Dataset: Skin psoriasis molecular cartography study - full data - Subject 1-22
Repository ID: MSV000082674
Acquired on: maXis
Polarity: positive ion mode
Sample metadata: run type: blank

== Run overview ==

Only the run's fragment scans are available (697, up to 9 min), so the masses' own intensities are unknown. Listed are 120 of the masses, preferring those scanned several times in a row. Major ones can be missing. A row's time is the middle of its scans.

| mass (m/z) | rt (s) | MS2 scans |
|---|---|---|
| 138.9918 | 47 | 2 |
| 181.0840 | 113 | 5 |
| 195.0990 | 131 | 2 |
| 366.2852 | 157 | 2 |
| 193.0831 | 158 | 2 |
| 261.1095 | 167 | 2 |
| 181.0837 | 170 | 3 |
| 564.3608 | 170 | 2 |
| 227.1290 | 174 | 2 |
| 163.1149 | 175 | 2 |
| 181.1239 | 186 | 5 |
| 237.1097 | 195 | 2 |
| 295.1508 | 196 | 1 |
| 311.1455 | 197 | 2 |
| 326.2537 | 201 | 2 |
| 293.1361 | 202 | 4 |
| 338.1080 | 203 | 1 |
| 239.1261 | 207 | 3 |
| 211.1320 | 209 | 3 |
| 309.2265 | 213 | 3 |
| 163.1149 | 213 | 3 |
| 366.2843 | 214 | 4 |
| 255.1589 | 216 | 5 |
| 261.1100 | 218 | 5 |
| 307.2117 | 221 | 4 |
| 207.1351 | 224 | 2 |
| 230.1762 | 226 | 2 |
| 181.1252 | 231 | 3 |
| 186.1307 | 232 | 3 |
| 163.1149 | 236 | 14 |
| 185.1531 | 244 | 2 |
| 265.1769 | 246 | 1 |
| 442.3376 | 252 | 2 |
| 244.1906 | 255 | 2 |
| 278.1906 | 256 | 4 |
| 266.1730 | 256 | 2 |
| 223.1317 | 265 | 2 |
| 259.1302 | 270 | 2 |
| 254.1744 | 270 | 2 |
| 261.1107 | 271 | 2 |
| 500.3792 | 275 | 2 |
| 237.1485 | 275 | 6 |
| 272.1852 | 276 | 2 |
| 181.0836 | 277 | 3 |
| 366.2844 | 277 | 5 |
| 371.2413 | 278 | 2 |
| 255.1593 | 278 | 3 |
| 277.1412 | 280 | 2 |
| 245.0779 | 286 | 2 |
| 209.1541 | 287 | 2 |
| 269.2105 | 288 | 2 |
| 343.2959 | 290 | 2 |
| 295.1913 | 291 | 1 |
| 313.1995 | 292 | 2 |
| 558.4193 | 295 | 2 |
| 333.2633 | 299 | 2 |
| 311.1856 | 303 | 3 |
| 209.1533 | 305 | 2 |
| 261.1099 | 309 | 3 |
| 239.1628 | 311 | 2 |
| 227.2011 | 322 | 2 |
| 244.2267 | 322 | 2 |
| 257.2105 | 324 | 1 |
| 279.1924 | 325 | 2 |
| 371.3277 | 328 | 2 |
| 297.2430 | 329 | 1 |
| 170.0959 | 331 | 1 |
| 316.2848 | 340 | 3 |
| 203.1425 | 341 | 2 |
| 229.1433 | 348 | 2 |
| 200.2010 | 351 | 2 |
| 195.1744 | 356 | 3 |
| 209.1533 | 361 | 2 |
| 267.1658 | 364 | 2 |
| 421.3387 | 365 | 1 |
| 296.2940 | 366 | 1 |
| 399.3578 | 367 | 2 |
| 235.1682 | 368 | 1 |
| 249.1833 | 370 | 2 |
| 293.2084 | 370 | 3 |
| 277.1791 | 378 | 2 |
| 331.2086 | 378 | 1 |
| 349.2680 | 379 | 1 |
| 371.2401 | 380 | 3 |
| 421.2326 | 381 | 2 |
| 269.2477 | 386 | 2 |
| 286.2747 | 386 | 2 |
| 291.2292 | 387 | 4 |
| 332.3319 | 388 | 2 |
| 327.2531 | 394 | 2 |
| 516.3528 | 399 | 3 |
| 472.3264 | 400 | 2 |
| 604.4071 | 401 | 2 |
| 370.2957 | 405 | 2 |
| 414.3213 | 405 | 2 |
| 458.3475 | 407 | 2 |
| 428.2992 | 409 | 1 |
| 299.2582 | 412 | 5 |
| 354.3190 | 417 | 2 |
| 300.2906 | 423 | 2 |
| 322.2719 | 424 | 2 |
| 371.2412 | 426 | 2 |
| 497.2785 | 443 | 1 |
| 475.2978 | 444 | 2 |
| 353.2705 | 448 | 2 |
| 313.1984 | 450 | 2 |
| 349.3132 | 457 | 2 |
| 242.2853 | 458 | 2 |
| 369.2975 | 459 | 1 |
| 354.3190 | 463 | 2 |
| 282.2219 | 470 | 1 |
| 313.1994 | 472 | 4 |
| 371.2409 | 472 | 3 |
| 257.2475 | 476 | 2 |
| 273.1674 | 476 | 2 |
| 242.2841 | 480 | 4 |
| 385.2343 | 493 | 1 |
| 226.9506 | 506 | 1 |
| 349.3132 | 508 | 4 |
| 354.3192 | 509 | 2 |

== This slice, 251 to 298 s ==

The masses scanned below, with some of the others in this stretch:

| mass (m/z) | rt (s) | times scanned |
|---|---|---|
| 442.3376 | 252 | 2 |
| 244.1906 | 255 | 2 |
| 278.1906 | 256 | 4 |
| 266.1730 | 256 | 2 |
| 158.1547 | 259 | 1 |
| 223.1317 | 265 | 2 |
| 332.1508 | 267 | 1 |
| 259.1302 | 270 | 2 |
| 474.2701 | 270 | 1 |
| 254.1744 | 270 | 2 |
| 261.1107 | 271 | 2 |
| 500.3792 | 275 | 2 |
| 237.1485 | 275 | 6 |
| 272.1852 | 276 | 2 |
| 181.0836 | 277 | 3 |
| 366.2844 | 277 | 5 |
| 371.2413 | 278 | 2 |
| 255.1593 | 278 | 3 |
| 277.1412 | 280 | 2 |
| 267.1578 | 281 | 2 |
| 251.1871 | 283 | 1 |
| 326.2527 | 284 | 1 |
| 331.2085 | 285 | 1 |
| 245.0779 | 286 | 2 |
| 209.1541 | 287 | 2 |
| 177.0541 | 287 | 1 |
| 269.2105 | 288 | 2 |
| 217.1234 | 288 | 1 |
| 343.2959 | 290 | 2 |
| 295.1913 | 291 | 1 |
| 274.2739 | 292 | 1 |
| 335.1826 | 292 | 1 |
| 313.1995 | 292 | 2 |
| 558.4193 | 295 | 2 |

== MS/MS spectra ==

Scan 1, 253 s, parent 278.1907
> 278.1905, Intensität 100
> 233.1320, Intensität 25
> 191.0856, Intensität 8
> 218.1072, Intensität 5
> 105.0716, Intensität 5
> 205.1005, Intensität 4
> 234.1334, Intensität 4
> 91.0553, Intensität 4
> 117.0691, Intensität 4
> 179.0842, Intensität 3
Ion formula C20H24N+; adduct and structure open. Likely class: Dibenzocycloheptenes.
Peaks:
  91.0553 C7H7+
  117.0691 C9H9+
  179.0842 C14H11+
  191.0856 C15H11+
  205.1005 C16H13+
  218.1072 C17H14+•
  233.1320 C18H17+
  278.1905 C20H24N+ precursor

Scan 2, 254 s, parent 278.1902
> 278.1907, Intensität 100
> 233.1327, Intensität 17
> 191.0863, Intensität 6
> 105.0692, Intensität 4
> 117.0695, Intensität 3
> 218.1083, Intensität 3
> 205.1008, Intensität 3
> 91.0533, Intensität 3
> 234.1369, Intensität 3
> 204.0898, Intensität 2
Ion formula C20H24N+; adduct and structure open. Likely class: Dibenzocycloheptenes.
Peaks:
  91.0533 C7H7+
  105.0692 C8H9+
  117.0695 C9H9+
  191.0863 C15H11+
  205.1008 C16H13+
  218.1083 C17H14+•
  233.1327 C18H17+
  278.1907 C20H24N+ precursor

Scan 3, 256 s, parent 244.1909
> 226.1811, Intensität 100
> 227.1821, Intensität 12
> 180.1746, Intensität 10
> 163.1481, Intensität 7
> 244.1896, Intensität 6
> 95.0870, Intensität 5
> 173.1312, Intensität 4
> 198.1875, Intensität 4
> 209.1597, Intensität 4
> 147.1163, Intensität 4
Likely formula C13H25NO3 ([M+H]+, ion C13H26NO3+).
Peaks:
  163.1481 C12H19+
  173.1312 C13H17+
  180.1746 C12H22N+
  226.1811 C13H24NO2+
  244.1896 C13H26NO3+ precursor

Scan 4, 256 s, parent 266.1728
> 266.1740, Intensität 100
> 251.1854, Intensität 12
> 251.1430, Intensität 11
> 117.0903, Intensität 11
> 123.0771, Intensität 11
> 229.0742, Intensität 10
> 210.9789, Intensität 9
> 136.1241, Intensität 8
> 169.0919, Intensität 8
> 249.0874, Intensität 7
Comes out with scan 3, and together they fit one molecule, C13H25NO3, as [M+H]+ there and [M+Na]+ here. So this ion is probably C13H25NNaO3+.

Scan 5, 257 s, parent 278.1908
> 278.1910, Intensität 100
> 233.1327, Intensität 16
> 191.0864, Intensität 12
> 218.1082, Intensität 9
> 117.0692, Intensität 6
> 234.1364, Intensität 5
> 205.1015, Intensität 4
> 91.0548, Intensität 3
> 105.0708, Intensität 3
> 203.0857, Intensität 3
Ion formula C20H24N+; adduct and structure open. Likely class: Dibenzocycloheptenes.
Peaks:
  91.0548 C7H7+
  105.0708 C8H9+
  117.0692 C9H9+
  191.0864 C15H11+
  205.1015 C16H13+
  218.1082 C17H14+•
  233.1327 C18H17+
  278.1910 C20H24N+ precursor

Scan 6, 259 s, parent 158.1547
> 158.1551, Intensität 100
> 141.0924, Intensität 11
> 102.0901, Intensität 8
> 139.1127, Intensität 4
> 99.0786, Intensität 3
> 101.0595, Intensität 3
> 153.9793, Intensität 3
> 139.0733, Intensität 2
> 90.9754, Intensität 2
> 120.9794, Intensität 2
Best ion formula, uncertain: C9H20NO+. A better scan would help confirm this.

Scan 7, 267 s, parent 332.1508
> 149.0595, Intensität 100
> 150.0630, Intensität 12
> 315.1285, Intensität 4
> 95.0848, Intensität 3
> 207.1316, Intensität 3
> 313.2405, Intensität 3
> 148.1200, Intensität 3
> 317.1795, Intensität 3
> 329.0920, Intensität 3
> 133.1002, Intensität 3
Best ion formula, uncertain: C18H22NO5+.
Peaks:
  149.0595 C9H9O2+
Candidates for C18H18O5 [M+NH4]+, with the chance of each:
  Diethylene glycol dibenzoate, O=C(OCCOCCOC(=O)c1ccccc1)c1ccccc1 0.18
  something else 0.82

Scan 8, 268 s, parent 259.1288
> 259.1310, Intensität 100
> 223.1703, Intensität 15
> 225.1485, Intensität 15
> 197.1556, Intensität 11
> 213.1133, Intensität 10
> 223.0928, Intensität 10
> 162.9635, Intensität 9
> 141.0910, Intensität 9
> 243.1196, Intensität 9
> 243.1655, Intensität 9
Ion formula C14H20NaO3+; adduct and structure open. Another ion of the same compound would help confirm this.

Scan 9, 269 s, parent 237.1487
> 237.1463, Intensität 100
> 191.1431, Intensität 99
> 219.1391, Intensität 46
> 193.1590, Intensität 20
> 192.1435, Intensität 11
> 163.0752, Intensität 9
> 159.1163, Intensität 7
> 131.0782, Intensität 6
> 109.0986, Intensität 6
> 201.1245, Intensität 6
Likely formula C14H20O3 ([M+H]+, ion C14H21O3+).
Peaks:
  159.1163 C12H15+
  163.0752 C10H11O2+
  191.1431 C13H19O+
  193.1590 C13H21O+
  219.1391 C14H19O2+
  237.1463 C14H21O3+ precursor

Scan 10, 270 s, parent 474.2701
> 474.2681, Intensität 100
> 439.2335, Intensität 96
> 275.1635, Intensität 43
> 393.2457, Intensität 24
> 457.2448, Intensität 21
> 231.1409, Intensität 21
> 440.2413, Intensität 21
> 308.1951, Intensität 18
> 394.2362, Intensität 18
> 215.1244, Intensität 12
Mass differences fit NH3 to 457.2448, H2O + NH3 to 439.2335. Formula: undetermined. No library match.

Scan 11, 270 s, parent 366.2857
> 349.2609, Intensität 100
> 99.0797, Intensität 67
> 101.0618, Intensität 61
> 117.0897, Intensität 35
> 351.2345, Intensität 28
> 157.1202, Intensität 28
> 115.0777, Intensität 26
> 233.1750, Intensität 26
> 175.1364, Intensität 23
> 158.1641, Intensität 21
Mass differences fit NH3 to 349.2609. Small ions: 158.1641 C8H20N3+. Formula: undetermined. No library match.

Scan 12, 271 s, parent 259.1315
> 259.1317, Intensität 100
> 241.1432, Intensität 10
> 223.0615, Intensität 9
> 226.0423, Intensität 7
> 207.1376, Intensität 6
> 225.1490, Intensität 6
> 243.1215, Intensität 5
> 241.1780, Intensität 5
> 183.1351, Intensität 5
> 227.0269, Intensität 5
Ion formula C14H20NaO3+; adduct and structure open. Another ion of the same compound would help confirm this.

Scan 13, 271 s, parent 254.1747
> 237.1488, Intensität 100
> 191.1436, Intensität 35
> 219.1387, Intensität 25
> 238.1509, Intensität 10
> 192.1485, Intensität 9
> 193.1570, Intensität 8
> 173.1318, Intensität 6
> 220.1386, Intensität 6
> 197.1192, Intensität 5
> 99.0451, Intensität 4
Comes out with scan 9, and together they fit one molecule, C14H20O3, as [M+H]+ there and [M+NH4]+ here. That would make the ion C14H24NO3+.
Peaks:
  99.0451 C5H7O2+
  173.1318 C13H17+
  191.1436 C13H19O+
  193.1570 C13H21O+
  219.1387 C14H19O2+
  237.1488 C14H21O3+

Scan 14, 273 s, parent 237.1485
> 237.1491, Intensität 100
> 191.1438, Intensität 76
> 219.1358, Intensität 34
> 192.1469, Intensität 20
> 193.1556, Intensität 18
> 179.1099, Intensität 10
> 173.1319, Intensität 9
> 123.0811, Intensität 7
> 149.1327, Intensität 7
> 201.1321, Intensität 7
Ion formula C14H21O3+; adduct and structure open.
Peaks:
  123.0811 C8H11O+
  149.1327 C11H17+
  173.1319 C13H17+
  191.1438 C13H19O+
  237.1491 C14H21O3+ precursor

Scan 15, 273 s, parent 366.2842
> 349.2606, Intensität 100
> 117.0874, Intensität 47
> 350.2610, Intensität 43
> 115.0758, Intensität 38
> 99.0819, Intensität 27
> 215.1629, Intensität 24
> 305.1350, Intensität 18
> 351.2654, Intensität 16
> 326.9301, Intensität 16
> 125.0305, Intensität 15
Best ion formula, uncertain: C18H40NO6+. A better scan would help confirm this.

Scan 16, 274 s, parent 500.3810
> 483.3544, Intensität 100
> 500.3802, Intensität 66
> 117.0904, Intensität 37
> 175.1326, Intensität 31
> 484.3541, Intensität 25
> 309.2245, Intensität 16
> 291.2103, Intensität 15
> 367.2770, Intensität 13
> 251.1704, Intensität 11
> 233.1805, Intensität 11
[M+NH4]+ of C24H50O9; probably PPG (8), CC(O)COC(C)COC(C)COC(C)COC(C)COC(C)COC(C)COC(C)CO or a near isomer. A better scan would help confirm this.
Peaks:
  117.0904 C6H13O2+
  175.1326 C9H19O3+
  309.2245 C15H33O6+
  483.3544 C24H51O9+
  500.3802 C24H54NO9+ precursor
Candidates for C24H50O9 [M+NH4]+, with the chance of each:
  PPG (8), CC(O)COC(C)COC(C)COC(C)COC(C)COC(C)COC(C)COC(C)CO 0.37
  CC(O)COC(C)COC(C)COC(C)COCC(C)OCC(C)OCC(C)OCC(C)O 0.06
  OCCCOCCCOCCCOCCCOCCCOCCCOCCCOCCCO 0.03
  something else 0.54

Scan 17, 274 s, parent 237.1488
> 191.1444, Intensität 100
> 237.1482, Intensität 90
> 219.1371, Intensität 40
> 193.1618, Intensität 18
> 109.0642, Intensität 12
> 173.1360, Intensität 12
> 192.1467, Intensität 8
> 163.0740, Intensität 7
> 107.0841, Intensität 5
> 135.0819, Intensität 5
Ion formula C14H21O3+; adduct and structure open. A better scan would help confirm this.

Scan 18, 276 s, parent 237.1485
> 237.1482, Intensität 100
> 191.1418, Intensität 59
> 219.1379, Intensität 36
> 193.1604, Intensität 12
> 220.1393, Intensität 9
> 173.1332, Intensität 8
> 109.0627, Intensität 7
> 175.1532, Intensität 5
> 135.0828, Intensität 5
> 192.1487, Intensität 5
Likely formula C14H20O3 ([M+H]+, ion C14H21O3+).
Peaks:
  173.1332 C13H17+
  191.1418 C13H19O+
  219.1379 C14H19O2+
  237.1482 C14H21O3+ precursor

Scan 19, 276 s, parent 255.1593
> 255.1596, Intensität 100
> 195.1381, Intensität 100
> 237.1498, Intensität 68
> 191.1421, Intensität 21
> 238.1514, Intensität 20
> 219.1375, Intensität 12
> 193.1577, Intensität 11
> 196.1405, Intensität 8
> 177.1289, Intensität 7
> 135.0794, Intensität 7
Ion formula C14H23O4+; adduct and structure open.
Peaks:
  135.0794 C9H11O+
  191.1421 C13H19O+
  193.1577 C13H21O+
  195.1381 C12H19O2+
  219.1375 C14H19O2+
  237.1498 C14H21O3+
  255.1596 C14H23O4+ precursor

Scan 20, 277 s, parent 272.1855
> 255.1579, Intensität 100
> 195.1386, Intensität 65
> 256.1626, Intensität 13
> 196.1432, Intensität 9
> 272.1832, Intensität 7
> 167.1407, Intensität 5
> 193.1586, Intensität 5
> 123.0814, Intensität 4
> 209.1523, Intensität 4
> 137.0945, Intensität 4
Best ion formula, uncertain: C14H26NO4+. A better scan would help confirm this.
Peaks:
  123.0814 C8H11O+
  193.1586 C13H21O+
  195.1386 C12H19O2+
  255.1579 C14H23O4+
  272.1832 C14H26NO4+ precursor

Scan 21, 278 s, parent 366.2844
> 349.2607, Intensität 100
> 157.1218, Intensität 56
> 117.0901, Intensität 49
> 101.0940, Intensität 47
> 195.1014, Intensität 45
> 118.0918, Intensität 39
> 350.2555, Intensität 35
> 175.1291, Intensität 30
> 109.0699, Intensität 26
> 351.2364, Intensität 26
Ion formula C18H40NO6+; adduct and structure open. A better scan would help confirm this.

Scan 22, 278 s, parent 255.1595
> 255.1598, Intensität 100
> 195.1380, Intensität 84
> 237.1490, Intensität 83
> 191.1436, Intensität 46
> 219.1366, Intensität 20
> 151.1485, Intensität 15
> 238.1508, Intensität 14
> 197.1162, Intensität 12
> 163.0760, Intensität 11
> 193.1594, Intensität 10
Best ion formula, uncertain: C14H23O4+.
Peaks:
  151.1485 C11H19+
  191.1436 C13H19O+
  193.1594 C13H21O+
  195.1380 C12H19O2+
  197.1162 C11H17O3+
  219.1366 C14H19O2+
  237.1490 C14H21O3+
  255.1598 C14H23O4+ precursor

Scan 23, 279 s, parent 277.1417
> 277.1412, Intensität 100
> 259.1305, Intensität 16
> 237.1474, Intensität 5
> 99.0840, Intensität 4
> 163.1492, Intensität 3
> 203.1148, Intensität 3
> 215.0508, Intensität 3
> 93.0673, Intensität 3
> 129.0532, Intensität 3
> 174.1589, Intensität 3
Best ion formula, uncertain: C14H22NaO4+. Another ion of the same compound would help confirm this.

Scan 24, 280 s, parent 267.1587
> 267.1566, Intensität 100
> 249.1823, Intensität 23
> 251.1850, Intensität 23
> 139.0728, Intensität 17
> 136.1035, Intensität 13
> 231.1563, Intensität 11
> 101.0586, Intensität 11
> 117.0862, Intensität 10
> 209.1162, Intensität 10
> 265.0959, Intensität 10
Best ion formula, uncertain: C15H23O4+.

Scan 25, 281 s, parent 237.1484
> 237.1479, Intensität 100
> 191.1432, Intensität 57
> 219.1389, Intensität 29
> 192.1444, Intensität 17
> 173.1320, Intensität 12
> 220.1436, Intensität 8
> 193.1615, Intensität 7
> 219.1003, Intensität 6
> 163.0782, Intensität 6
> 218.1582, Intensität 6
Likely formula C14H20O3 ([M+H]+, ion C14H21O3+).
Peaks:
  173.1320 C13H17+
  191.1432 C13H19O+
  219.1389 C14H19O2+
  237.1479 C14H21O3+ precursor

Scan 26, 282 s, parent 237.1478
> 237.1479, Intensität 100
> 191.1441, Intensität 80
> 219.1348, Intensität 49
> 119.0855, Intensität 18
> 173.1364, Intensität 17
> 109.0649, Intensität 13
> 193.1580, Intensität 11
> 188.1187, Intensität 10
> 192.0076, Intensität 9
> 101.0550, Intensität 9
Likely formula C14H20O3 ([M+H]+, ion C14H21O3+).
Peaks:
  109.0649 C7H9O+
  119.0855 C9H11+
  188.1187 C13H16O+•
  191.1441 C13H19O+
  193.1580 C13H21O+
  237.1479 C14H21O3+ precursor

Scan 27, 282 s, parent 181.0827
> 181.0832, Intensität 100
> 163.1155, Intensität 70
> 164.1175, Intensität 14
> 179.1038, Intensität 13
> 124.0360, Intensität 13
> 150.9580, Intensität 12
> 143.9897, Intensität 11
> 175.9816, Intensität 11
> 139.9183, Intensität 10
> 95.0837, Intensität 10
Formula: undetermined. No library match.

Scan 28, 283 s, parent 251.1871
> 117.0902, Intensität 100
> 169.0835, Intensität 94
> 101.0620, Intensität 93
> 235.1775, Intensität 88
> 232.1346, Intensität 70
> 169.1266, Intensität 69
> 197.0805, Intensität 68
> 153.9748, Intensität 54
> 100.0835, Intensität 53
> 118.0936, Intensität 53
Formula: undetermined. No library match.

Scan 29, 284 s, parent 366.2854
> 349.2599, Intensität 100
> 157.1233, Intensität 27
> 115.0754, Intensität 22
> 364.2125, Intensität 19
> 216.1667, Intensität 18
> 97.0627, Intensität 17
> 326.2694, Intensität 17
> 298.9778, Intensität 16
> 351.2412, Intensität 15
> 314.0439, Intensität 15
Ion formula C18H40NO6+; adduct and structure open. A better scan would help confirm this.

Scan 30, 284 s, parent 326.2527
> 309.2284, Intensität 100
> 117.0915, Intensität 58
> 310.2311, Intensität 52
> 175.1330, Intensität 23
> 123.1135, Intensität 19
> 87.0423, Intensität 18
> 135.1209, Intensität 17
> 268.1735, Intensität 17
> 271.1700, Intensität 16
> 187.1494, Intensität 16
Best ion formula, uncertain: C15H36NO6+. The call may need more than this one scan. Much of the strong signal is not assigned to this ion.

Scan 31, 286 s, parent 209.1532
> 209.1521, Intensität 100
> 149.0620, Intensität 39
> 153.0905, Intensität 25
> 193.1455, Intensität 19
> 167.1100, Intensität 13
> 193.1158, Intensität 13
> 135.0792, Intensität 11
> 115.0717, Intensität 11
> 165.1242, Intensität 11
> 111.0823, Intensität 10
Best ion formula, uncertain: C13H21O2+. Another ion of the same compound would help confirm this.

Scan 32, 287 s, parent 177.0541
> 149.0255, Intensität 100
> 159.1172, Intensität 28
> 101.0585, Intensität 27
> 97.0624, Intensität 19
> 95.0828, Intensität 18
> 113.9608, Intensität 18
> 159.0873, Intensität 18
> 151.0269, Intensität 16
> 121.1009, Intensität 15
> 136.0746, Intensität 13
Best ion formula, uncertain: C10H9O3+. The call may need more than this one scan. Much of the strong signal is not assigned to this ion.

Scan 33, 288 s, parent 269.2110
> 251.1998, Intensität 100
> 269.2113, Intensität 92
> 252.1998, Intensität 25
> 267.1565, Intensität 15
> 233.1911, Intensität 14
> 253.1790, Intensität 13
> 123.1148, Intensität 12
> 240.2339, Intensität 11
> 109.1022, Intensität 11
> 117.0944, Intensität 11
Ion formula C16H29O3+; adduct and structure open.
Peaks:
  109.1022 C8H13+
  233.1911 C16H25O+
  251.1998 C16H27O2+
  253.1790 C15H25O3+
  269.2113 C16H29O3+ precursor

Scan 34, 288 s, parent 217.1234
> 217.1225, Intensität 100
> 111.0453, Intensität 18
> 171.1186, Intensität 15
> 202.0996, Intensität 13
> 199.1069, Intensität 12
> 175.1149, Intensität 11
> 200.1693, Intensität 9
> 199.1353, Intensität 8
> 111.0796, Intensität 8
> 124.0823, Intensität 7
Best ion formula, uncertain: C14H17O2+. The call may need more than this one scan.

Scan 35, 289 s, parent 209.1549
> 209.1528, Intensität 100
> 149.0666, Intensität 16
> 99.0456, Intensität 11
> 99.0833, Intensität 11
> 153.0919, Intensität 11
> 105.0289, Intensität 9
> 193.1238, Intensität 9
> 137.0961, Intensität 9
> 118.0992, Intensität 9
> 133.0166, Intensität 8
Best ion formula, uncertain: C13H21O2+. May be an in-source fragment.

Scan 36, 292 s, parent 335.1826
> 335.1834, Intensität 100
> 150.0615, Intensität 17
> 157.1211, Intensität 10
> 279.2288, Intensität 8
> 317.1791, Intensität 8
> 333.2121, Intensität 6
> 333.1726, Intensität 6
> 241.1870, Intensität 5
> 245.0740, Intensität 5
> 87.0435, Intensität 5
Best ion formula, uncertain: C17H28NaO5+. Another ion of the same compound would help confirm this.

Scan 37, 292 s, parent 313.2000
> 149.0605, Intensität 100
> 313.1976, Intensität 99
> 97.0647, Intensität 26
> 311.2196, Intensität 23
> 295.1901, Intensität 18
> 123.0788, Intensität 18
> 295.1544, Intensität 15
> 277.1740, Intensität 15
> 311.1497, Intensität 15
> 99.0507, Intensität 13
Mass differences fit H2O to 295.1901. Ranked ion formulas (unconfirmed): C17H29O5+, score 0.79. Assuming C17H29O5+: peaks explained: 295.1901 C17H27O4+, 149.0605 C9H9O2+, 97.0647 C6H9O+. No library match.

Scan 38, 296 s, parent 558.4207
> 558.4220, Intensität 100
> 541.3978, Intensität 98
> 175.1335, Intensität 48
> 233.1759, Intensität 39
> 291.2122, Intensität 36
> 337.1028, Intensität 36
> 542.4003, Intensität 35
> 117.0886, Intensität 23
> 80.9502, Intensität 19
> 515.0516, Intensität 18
Formula: undetermined. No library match.

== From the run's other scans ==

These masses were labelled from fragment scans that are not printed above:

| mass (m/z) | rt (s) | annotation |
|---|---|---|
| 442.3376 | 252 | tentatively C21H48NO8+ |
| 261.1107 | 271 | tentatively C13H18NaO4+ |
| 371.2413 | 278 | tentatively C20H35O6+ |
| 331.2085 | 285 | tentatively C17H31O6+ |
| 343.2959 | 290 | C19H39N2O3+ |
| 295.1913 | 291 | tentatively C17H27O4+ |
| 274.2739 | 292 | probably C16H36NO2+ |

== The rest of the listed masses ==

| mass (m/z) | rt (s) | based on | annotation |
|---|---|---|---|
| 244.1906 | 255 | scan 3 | probably C13H25NO3 [M+H]+ |
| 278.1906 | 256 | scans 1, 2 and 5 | C20H24N+ |
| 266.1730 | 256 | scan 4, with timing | probably [M+Na]+ of the molecule that gives 244.1906 (C13H25NO3) |
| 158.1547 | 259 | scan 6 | tentatively C9H20NO+ |
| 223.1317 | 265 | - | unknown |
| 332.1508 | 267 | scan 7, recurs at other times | tentatively C18H22NO5+ (perhaps background, or a peak's tail) |
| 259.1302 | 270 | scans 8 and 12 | probably C14H20NaO3+ |
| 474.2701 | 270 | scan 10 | unknown |
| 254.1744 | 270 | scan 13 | C14H24NO3+ |
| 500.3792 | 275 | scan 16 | likely PPG (8) or an isomer, C24H50O9 [M+NH4]+, usually a lab contaminant |
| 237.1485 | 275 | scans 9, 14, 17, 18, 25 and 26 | probably C14H20O3 [M+H]+ |
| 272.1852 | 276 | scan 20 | tentatively C14H26NO4+ |
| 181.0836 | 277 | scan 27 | unknown |
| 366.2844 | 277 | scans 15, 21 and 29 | tentatively C18H40NO6+ |
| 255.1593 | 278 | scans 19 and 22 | C14H23O4+ |
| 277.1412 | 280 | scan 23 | tentatively C14H22NaO4+ |
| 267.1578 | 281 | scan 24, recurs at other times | tentatively C15H23O4+ (perhaps background, or a peak's tail) |
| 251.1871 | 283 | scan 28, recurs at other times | unknown (perhaps background, or a peak's tail) |
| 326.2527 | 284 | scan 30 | tentatively C15H36NO6+ (the spectrum may be mixed) |
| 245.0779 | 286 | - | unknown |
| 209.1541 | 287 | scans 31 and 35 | tentatively C13H21O2+ |
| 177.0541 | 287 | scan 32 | tentatively C10H9O3+ (the spectrum may be mixed) |
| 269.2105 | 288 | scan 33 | C16H29O3+ |
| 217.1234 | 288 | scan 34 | tentatively C14H17O2+ |
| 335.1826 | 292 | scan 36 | tentatively C17H28NaO5+ |
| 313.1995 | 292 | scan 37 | unknown |
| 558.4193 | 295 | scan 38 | unknown |

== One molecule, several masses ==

- At 255 s, 2 masses probably come from one molecule, C13H25NO3: 244.1906 [M+H]+ and 266.1730 [M+Na]+.